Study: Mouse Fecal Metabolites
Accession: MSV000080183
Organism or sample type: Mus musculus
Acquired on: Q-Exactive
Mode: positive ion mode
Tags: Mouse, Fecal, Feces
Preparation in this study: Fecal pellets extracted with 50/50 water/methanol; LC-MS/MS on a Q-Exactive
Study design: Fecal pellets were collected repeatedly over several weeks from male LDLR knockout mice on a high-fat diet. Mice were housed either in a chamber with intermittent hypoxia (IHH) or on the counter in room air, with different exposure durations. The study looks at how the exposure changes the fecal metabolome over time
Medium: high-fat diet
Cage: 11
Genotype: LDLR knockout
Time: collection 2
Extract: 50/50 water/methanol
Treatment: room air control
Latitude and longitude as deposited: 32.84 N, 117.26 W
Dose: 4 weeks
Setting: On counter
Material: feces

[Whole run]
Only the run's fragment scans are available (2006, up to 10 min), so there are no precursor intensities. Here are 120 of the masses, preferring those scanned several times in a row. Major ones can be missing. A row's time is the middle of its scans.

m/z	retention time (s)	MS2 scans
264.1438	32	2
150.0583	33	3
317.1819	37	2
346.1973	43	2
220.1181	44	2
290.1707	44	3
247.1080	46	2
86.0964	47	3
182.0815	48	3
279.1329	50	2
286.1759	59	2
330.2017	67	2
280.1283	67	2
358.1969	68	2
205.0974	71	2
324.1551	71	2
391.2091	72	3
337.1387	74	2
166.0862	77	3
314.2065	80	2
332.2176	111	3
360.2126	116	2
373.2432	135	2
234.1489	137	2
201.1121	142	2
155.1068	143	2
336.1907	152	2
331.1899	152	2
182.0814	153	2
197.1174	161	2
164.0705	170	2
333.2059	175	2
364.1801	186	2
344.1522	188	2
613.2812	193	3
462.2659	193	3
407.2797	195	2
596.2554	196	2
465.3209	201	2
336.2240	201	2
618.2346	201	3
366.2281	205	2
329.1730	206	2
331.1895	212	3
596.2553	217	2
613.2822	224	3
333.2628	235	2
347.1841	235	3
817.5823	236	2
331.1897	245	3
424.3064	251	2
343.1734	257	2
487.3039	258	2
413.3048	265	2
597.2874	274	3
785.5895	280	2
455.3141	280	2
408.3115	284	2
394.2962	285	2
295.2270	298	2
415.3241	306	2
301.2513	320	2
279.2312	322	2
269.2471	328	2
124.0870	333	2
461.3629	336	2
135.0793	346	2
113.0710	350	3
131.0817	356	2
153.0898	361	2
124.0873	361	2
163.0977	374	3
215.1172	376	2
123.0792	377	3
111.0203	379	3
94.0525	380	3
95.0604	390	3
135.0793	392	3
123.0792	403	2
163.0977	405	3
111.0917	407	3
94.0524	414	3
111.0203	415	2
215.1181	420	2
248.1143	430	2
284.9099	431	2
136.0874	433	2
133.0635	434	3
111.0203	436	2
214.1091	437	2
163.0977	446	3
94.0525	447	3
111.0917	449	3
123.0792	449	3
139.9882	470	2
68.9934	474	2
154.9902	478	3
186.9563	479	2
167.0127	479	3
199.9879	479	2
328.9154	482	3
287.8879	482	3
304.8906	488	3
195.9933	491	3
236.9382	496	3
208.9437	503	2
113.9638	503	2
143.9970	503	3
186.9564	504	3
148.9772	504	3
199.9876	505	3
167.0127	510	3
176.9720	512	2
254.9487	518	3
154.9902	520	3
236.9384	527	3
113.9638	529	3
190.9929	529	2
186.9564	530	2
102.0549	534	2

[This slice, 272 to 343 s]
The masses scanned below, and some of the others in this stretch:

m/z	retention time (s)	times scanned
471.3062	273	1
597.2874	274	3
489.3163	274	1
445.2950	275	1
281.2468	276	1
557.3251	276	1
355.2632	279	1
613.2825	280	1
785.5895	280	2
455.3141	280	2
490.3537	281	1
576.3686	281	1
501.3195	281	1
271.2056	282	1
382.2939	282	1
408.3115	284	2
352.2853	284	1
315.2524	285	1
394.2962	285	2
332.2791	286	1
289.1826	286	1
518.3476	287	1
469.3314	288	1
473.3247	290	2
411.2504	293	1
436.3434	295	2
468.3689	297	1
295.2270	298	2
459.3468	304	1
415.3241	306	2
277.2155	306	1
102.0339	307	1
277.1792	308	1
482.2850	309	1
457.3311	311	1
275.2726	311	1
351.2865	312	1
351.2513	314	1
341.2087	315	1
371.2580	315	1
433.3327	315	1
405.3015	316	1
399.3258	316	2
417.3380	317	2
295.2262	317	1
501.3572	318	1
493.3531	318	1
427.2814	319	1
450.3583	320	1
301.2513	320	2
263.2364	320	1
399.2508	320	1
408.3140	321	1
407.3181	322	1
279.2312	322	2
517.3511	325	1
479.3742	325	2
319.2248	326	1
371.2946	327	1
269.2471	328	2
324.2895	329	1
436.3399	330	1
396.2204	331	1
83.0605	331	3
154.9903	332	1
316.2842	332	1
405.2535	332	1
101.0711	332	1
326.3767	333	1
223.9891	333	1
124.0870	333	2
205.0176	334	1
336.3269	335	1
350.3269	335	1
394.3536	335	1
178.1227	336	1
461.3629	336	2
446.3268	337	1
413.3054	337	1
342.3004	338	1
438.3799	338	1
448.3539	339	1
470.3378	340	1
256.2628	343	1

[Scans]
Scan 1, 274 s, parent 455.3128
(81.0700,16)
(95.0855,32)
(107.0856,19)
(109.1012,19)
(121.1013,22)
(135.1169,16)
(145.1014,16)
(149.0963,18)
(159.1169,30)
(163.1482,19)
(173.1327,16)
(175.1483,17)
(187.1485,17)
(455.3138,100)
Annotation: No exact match. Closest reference: enoxolone, CC1(C(=O)O)CCC2(C)CCC3(C)C(=CC(=O)C4C5(C)CCC(O)C(C)(C)C5CCC43C)C2C1 ([M+H-H2O]+ 453.3363), shifted by +1.9793 (+O -CH2). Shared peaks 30, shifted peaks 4. Ion formula C29H43O4+. Treat the relationship as a lead only.

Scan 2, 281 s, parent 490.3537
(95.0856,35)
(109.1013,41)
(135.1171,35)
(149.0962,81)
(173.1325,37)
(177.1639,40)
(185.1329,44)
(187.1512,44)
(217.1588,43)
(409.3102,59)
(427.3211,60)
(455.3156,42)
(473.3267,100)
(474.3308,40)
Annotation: C29H48NO5+; most likely C29H44O5 as [M+NH4]+. No structure assigned. Confidence 0.96.

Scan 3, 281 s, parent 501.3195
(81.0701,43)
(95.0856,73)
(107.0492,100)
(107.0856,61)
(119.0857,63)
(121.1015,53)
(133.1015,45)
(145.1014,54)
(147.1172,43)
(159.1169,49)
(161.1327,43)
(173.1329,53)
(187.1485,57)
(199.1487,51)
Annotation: The ion is C30H45O6+. Confidence 1.00.

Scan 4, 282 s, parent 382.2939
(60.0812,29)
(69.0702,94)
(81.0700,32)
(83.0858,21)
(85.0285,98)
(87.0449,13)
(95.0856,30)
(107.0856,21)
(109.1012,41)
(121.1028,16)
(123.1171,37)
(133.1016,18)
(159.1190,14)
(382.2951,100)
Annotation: The ion is C22H40NO4+. Confidence 1.00.

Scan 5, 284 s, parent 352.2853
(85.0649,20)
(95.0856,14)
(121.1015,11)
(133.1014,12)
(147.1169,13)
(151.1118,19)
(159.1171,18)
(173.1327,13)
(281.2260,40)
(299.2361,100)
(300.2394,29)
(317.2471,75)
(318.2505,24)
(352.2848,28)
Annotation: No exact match. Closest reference: ChenoDeoxyCholic acid, CC(CCC(=O)O)C1CCC2C3C(O)CC4CC(O)CCC4(C)C3CCC12C ([M+NH4]+ 410.3265), shifted by -58.0419 (-C3H6O). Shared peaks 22, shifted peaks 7. Ion C21H38NO3+, neutral C21H34O3. Treat the relationship as a lead only.

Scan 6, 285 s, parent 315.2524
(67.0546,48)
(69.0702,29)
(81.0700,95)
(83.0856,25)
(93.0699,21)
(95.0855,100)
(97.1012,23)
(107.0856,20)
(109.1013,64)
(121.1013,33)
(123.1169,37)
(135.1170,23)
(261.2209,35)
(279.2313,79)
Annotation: Assigned product ions: 279.2313 C18H31O2+, 123.1169 C9H15+, 109.1013 C8H13+, 95.0855 C7H11+, 81.0700 C6H9+, 67.0546 C5H7+. C18H35O4+; most likely C18H34O4 as [M+H]+. No structure assigned. Confidence 0.80.
Structure candidates for C18H34O4 [M+H]+, most likely first: 18-hydroxy-(9,10)-epoxy-octadecanoate, O=C(O)CCCCCCCC1OC1CCCCCCCCO, p=10% | other, p=90%

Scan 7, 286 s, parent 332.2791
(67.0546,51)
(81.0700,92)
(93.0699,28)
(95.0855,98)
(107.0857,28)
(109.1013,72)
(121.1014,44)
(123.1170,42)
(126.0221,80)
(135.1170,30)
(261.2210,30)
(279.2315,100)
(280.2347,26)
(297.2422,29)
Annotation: Appears at about the same time as scan 6, and the two masses fit one molecule, C18H34O4, as [M+H]+ there and [M+NH4]+ here. The ion is then C18H38NO4+.

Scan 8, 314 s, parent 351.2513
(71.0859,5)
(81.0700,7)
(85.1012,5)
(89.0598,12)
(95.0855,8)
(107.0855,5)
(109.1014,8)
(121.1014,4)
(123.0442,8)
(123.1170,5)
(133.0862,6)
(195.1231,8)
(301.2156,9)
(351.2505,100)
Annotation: C19H36NaO4+; most likely C19H36O4 as [M+Na]+. No structure assigned. This ion alone may not settle the call. Confidence 0.88.

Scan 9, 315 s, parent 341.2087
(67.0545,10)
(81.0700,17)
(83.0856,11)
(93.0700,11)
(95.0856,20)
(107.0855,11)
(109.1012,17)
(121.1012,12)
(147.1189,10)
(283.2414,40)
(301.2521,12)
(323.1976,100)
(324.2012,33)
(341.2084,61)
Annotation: Precursor loses H2O to 323.1976. C20H30NaO3+; most likely C20H30O3 as [M+Na]+. No structure assigned. This scan alone may not settle the call. Confidence 0.74.

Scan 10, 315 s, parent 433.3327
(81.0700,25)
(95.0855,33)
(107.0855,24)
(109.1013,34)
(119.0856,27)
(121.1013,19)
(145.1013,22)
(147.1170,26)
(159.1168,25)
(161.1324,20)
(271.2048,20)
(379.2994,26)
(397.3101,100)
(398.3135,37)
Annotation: Precursor loses 2 H2O to 397.3101. The ion is C27H45O4+. Confidence 1.00. Class: Steroids and steroid derivatives.
Structure candidates, most likely first: 3beta,4beta-dihydroxycholest-5-en-26-oate, CC(CCCC(C)C1CCC2C3CC=C4C(O)C(O)CCC4(C)C3CCC12C)C(=O)O as [M+H]+, p=5% | trihydroxycholestanoic acid, CC(CCCC(C)C1CCC2C3C(O)CC4CC(O)CCC4(C)C3CC(O)C12C)C(=O)O as [M+H-H2O]+, p=4% | CC(CCCC(C)C1CC(O)C2C3C(O)CC4CC(O)CCC4(C)C3CCC12C)C(=O)O as [M+H-H2O]+, p=3% | CC(CCCC(C)C1C(O)CC2C3C(O)CC4CC(O)CCC4(C)C3CCC21C)C(=O)O as [M+H-H2O]+, p=3% | other, p=85%

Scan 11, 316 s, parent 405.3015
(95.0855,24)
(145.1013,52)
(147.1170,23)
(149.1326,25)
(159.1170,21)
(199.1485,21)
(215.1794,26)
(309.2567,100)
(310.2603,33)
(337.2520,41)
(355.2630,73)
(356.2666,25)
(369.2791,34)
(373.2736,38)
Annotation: Level 2: methyl (3alpha)-3-hydroxy-12-oxocholan-24-oate | C25H40O4 | [M+H]+ | COC(=O)CCC(C)C1CCC2C3CCC4CC(O)CCC4(C)C3CC(=O)C12C

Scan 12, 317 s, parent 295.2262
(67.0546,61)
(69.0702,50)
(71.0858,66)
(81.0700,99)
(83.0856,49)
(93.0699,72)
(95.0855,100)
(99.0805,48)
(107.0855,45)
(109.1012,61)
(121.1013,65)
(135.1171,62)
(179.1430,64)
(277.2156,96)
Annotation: Precursor loses H2O to 277.2156. C18H31O3+; most likely C18H30O3 as [M+H]+. No structure assigned. Confidence 0.82.

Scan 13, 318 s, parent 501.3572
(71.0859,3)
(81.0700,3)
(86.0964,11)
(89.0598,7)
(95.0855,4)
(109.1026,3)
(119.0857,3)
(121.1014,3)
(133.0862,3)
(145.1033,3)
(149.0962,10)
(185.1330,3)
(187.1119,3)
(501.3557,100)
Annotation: Small ions: 119.0857 C9H11+, 95.0855 C7H11+, 89.0598 C4H9O2+, 86.0964 C5H12N+, 81.0700 C6H9+. Commonly read as 89.0598 (polyethylene glycol unit), 86.0964 (leucine or isoleucine immonium), though other structures fit.

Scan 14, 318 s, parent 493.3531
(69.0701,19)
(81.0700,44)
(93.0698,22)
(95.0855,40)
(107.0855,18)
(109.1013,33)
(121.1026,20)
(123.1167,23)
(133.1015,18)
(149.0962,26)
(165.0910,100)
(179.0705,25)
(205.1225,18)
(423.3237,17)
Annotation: C29H49O6+; most likely C29H48O6 as [M+H]+. No structure assigned. Confidence 0.89.

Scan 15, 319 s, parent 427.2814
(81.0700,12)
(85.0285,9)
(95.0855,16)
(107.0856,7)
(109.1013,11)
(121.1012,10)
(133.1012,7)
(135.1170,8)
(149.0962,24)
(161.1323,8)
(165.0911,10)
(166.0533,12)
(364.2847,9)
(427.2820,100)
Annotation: Comes out with scan 11, and together they fit one molecule, C25H40O4, as [M+H]+ there and [M+Na]+ here. The ion is then C25H40NaO4+.

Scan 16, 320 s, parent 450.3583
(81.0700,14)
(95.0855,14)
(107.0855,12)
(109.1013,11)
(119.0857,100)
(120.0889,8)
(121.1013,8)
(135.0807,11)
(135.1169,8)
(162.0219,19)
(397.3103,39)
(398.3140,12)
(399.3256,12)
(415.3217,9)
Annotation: C27H48NO4+; most likely C27H44O4 as [M+NH4]+. No structure assigned. Confidence 0.71.
Structure candidates for C27H44O4 [M+NH4]+, most likely first: Calcitetrol, C=C1C(=CC=C2CCCC3(C)C2CCC3C(C)CCC(O)C(C)(C)O)CC(O)CC1O, p=16% | 3beta,7alpha-Dihydroxy-5-cholestenoate, CC(CCCC(C)C1CCC2C3C(O)C=C4CC(O)CCC4(C)C3CCC12C)C(=O)O, p=6% | 1alpha,23S,25-trihydroxycholecalciferol, C=C1C(=CC=C2CCCC3(C)C2CCC3C(C)CC(O)CC(C)(C)O)CC(O)CC1O, p=4% | 1-alpha-25,26-dihydroxy-vitamin D3, C=C1C(=CC=C2CCCC3(C)C2CCC3C(C)CCCC(C)(O)CO)CC(O)CC1O, p=3% | other, p=71%

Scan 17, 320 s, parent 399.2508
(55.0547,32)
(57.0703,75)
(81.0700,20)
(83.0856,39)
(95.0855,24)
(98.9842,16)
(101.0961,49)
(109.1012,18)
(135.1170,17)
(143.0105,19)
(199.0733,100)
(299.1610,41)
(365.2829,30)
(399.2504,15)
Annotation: Peaks explained: 199.0733 C6H16O5P+, 101.0961 C6H13O+, 57.0703 C4H9+. [M+H]+ of C18H39O7P; best candidate, uncertain: Tri(butoxyethyl)phosphate, CCCCOCCOP(=O)(OCCOCCCC)OCCOCCCC. Confidence 0.56.
Structure candidates for C18H39O7P [M+H]+, most likely first: Tri(butoxyethyl)phosphate, CCCCOCCOP(=O)(OCCOCCCC)OCCOCCCC, p=56% | tris[2-(2-methylpropoxy)ethyl] phosphate, CC(C)COCCOP(=O)(OCCOCC(C)C)OCCOCC(C)C, p=3% | other, p=41%

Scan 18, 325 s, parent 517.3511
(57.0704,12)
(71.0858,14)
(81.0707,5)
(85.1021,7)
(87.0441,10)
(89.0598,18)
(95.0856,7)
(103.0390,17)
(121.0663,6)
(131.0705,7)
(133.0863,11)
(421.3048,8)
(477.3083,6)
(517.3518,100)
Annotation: Small ions: 133.0863 C6H13O3+, 103.0390 C4H7O3+, 89.0598 C4H9O2+, 71.0858 C5H11+, 57.0704 C4H9+. Commonly read as 133.0863 (polyethylene glycol unit), 89.0598 (polyethylene glycol unit), though other structures fit.

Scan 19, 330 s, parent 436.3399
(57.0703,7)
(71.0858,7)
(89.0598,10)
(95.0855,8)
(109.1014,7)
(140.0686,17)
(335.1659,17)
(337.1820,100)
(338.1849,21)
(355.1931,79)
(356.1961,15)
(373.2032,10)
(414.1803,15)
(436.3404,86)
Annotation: Tentative composition C24H47NNaO4+. Much of the strong signal is not assigned to this ion.

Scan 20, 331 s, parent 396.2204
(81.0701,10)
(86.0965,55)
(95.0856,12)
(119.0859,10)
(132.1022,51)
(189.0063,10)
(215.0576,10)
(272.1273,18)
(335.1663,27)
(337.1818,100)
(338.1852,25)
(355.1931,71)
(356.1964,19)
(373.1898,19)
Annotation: Small ions: 119.0859 C9H11+, 95.0856 C7H11+, 86.0965 C5H12N+, 81.0701 C6H9+. Commonly read as 86.0965 (leucine or isoleucine immonium), though other structures fit. Candidate ion formulas, none certain: C21H34NO4S+, score 0.36.

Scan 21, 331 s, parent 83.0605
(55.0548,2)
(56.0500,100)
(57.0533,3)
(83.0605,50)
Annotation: Precursor loses HCN to 56.0500. C4H7N2+; most likely C4H6N2 as [M+H]+. No structure assigned. Confidence 0.83.
Structure candidates for C4H6N2 [M+H]+, most likely first: Fomepizole, Cc1cn[nH]c1, p=15% | 4-methylimidazole, Cc1cnc[nH]1, p=8% | 1-Methylimidazole, Cn1ccnc1, p=8% | 2-Methylimidazole, Cc1ncc[nH]1, p=4% | other, p=65%

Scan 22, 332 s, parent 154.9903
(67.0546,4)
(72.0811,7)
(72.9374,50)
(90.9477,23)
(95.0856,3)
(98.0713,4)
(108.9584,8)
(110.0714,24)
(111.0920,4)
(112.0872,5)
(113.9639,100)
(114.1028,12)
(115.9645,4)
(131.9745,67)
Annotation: Probably not a sample metabolite as such: iron adduct ion, FeC4H7N2O+. Confidence 0.95.

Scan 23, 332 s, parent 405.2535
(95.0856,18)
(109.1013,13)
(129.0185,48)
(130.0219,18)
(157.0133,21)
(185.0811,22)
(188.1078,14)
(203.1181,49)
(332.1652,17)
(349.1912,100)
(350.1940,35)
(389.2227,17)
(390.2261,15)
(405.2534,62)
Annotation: Precursor loses C4H8 to 349.1912. Assigned ions: 389.2227 C25H29N2O2+, 349.1912 C22H25N2O2+, 332.1652 C22H22NO2+, 203.1181 C12H15N2O+, 188.1078 C12H14NO+, 95.0856 C7H11+. Tentative composition C26H33N2O2+. Confidence 0.70.

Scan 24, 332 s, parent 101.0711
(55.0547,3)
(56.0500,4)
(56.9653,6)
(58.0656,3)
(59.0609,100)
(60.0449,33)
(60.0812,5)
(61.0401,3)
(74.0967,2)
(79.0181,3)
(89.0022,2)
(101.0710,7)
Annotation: Precursor loses C2H2O to 59.0609. Tentative composition C4H9N2O+. Confidence 0.88.

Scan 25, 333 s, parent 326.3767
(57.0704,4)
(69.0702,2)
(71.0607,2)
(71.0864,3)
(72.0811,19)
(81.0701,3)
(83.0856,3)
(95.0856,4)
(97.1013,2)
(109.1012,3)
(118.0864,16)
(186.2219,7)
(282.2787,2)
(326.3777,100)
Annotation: Tentative composition C22H48N+. This scan alone may not settle the call. Confidence 0.78.

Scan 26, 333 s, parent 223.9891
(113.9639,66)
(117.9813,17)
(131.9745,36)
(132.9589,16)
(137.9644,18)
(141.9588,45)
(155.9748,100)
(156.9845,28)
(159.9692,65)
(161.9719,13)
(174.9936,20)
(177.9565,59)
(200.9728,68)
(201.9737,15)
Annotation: Likely inorganic or metal-containing ion. Confidence 0.80.

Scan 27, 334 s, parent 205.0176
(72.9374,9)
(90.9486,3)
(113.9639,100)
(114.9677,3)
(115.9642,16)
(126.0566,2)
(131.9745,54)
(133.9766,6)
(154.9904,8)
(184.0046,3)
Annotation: Likely inorganic or metal-containing ion. Confidence 0.80.

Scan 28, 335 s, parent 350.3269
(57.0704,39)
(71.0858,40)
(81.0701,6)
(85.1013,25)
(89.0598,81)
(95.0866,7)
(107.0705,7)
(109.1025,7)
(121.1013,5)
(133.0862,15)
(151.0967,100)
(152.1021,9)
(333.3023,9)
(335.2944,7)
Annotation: Fragment formulas: 151.0967 C6H15O4+, 71.0858 C5H11+. [M+NH4]+ of C19H40O4; a weak lead is 2-[2-(2-tridecoxyethoxy)ethoxy]ethanol, CCCCCCCCCCCCCOCCOCCOCCO or something close to it. Confidence 0.57.

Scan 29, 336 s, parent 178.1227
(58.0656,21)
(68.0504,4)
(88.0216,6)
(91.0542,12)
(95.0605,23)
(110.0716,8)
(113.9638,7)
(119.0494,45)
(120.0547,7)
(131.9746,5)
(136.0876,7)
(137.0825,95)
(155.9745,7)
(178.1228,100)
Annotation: Precursor loses C3H9N to 119.0494. The ion is C11H16NO+.

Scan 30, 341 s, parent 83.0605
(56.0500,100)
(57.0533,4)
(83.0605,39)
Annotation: Precursor loses HCN to 56.0500. C4H7N2+; most likely C4H6N2 as [M+H]+. No structure assigned. Confidence 0.95.
Structure candidates for C4H6N2 [M+H]+, most likely first: Fomepizole, Cc1cn[nH]c1, p=39% | 4-methylimidazole, Cc1cnc[nH]1, p=9% | other, p=52%

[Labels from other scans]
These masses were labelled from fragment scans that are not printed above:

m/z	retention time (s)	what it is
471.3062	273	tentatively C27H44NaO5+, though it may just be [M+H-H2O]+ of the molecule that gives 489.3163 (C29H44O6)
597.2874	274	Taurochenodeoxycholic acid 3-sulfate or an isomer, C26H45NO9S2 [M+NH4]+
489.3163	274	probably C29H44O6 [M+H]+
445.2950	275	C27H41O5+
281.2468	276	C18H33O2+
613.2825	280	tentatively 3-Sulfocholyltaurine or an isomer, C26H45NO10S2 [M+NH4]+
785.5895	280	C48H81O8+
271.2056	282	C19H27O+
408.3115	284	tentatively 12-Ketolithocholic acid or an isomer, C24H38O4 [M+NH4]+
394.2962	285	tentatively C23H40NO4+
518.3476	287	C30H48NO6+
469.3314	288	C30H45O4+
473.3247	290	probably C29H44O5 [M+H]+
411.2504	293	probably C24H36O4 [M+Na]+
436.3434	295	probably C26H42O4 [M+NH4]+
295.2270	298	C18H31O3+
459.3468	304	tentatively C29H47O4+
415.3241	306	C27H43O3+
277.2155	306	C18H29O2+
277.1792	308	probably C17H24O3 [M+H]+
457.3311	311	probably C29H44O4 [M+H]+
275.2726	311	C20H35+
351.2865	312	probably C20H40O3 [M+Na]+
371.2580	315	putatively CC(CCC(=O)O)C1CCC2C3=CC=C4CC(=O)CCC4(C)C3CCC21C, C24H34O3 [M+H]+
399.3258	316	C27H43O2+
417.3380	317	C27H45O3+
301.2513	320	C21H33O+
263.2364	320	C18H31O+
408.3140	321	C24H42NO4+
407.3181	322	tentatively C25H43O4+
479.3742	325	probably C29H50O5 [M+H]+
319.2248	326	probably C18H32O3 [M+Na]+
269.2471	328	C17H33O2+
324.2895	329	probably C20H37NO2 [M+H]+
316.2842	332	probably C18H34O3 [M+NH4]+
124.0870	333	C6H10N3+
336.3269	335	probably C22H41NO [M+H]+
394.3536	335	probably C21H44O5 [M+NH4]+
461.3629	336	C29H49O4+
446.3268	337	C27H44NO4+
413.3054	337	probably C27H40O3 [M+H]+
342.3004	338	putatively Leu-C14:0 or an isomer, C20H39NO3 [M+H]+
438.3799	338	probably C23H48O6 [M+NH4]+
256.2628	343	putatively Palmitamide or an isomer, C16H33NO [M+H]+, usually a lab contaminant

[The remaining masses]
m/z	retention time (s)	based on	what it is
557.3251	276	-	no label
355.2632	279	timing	probably [M+H-2H2O]+ of the molecule that gives 408.3115 (tentatively 12-Ketolithocholic acid or an isomer)
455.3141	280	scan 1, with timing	probably [M+H-H2O]+ of the molecule that gives 490.3537 (C29H44O5)
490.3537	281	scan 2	probably C29H44O5 [M+NH4]+
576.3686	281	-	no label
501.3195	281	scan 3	C30H45O6+
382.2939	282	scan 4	C22H40NO4+
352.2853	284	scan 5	probably C21H34O3 [M+NH4]+
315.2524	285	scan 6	probably C18H34O4 [M+H]+
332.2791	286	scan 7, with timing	probably [M+NH4]+ of the molecule that gives 315.2524 (C18H34O4)
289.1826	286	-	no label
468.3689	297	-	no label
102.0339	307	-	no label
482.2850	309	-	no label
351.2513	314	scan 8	probably C19H36O4 [M+Na]+
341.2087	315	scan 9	probably C20H30O3 [M+Na]+
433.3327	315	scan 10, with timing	probably [M+H]+ of the molecule that gives 450.3583 (C27H44O4)
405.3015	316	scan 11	putatively methyl (3alpha)-3-hydroxy-12-oxocholan-24-oate, C25H40O4 [M+H]+
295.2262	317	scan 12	probably C18H30O3 [M+H]+
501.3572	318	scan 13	no label
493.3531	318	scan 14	probably C29H48O6 [M+H]+
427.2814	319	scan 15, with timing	probably [M+Na]+ of the molecule that gives 405.3015 (C25H40O4)
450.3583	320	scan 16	probably C27H44O4 [M+NH4]+
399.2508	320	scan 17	tentatively Tri(butoxyethyl)phosphate, C18H39O7P [M+H]+, usually a lab contaminant
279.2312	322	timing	probably [M+H-H2O]+ of the molecule that gives 319.2248 (C18H32O3)
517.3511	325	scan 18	no label
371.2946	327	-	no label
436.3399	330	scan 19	tentatively C24H47NNaO4+ (the spectrum may be mixed)
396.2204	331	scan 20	no label
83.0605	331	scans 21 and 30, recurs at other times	probably C4H6N2 [M+H]+ (perhaps background, or a peak's tail)
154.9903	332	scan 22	probably an iron adduct ion
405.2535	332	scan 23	tentatively C26H33N2O2+
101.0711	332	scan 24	tentatively C4H9N2O+
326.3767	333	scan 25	tentatively C22H48N+
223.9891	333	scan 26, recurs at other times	probably an inorganic or metal-containing ion (perhaps background, or a peak's tail)
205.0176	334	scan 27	probably an inorganic or metal-containing ion
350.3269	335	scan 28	tentatively 2-[2-(2-tridecoxyethoxy)ethoxy]ethanol or an isomer, C19H40O4 [M+NH4]+, usually a lab contaminant
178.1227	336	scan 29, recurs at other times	probably C11H16NO+ (perhaps background, or a peak's tail)
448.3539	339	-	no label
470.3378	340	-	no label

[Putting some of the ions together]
- At 281 s, 2 masses probably come from one molecule, C29H44O5: 490.3537 [M+NH4]+ and 455.3141 [M+H-H2O]+.
- At 284 s, 2 masses probably come from one molecule, tentatively 12-Ketolithocholic acid or an isomer (C24H38O4): 408.3115 [M+NH4]+ and 355.2632 [M+H-2H2O]+.
- At 285 s, 2 masses probably come from one molecule, C18H34O4: 315.2524 [M+H]+ and 332.2791 [M+NH4]+.
- At 316 s, 2 masses probably come from one molecule, putatively methyl (3alpha)-3-hydroxy-12-oxocholan-24-oate (C25H40O4): 405.3015 [M+H]+ and 427.2814 [M+Na]+.
- At 320 s, 2 masses probably come from one molecule, C27H44O4: 450.3583 [M+NH4]+ and 433.3327 [M+H]+.
- At 326 s, 2 masses probably come from one molecule, C18H32O3: 319.2248 [M+Na]+ and 279.2312 [M+H-H2O]+.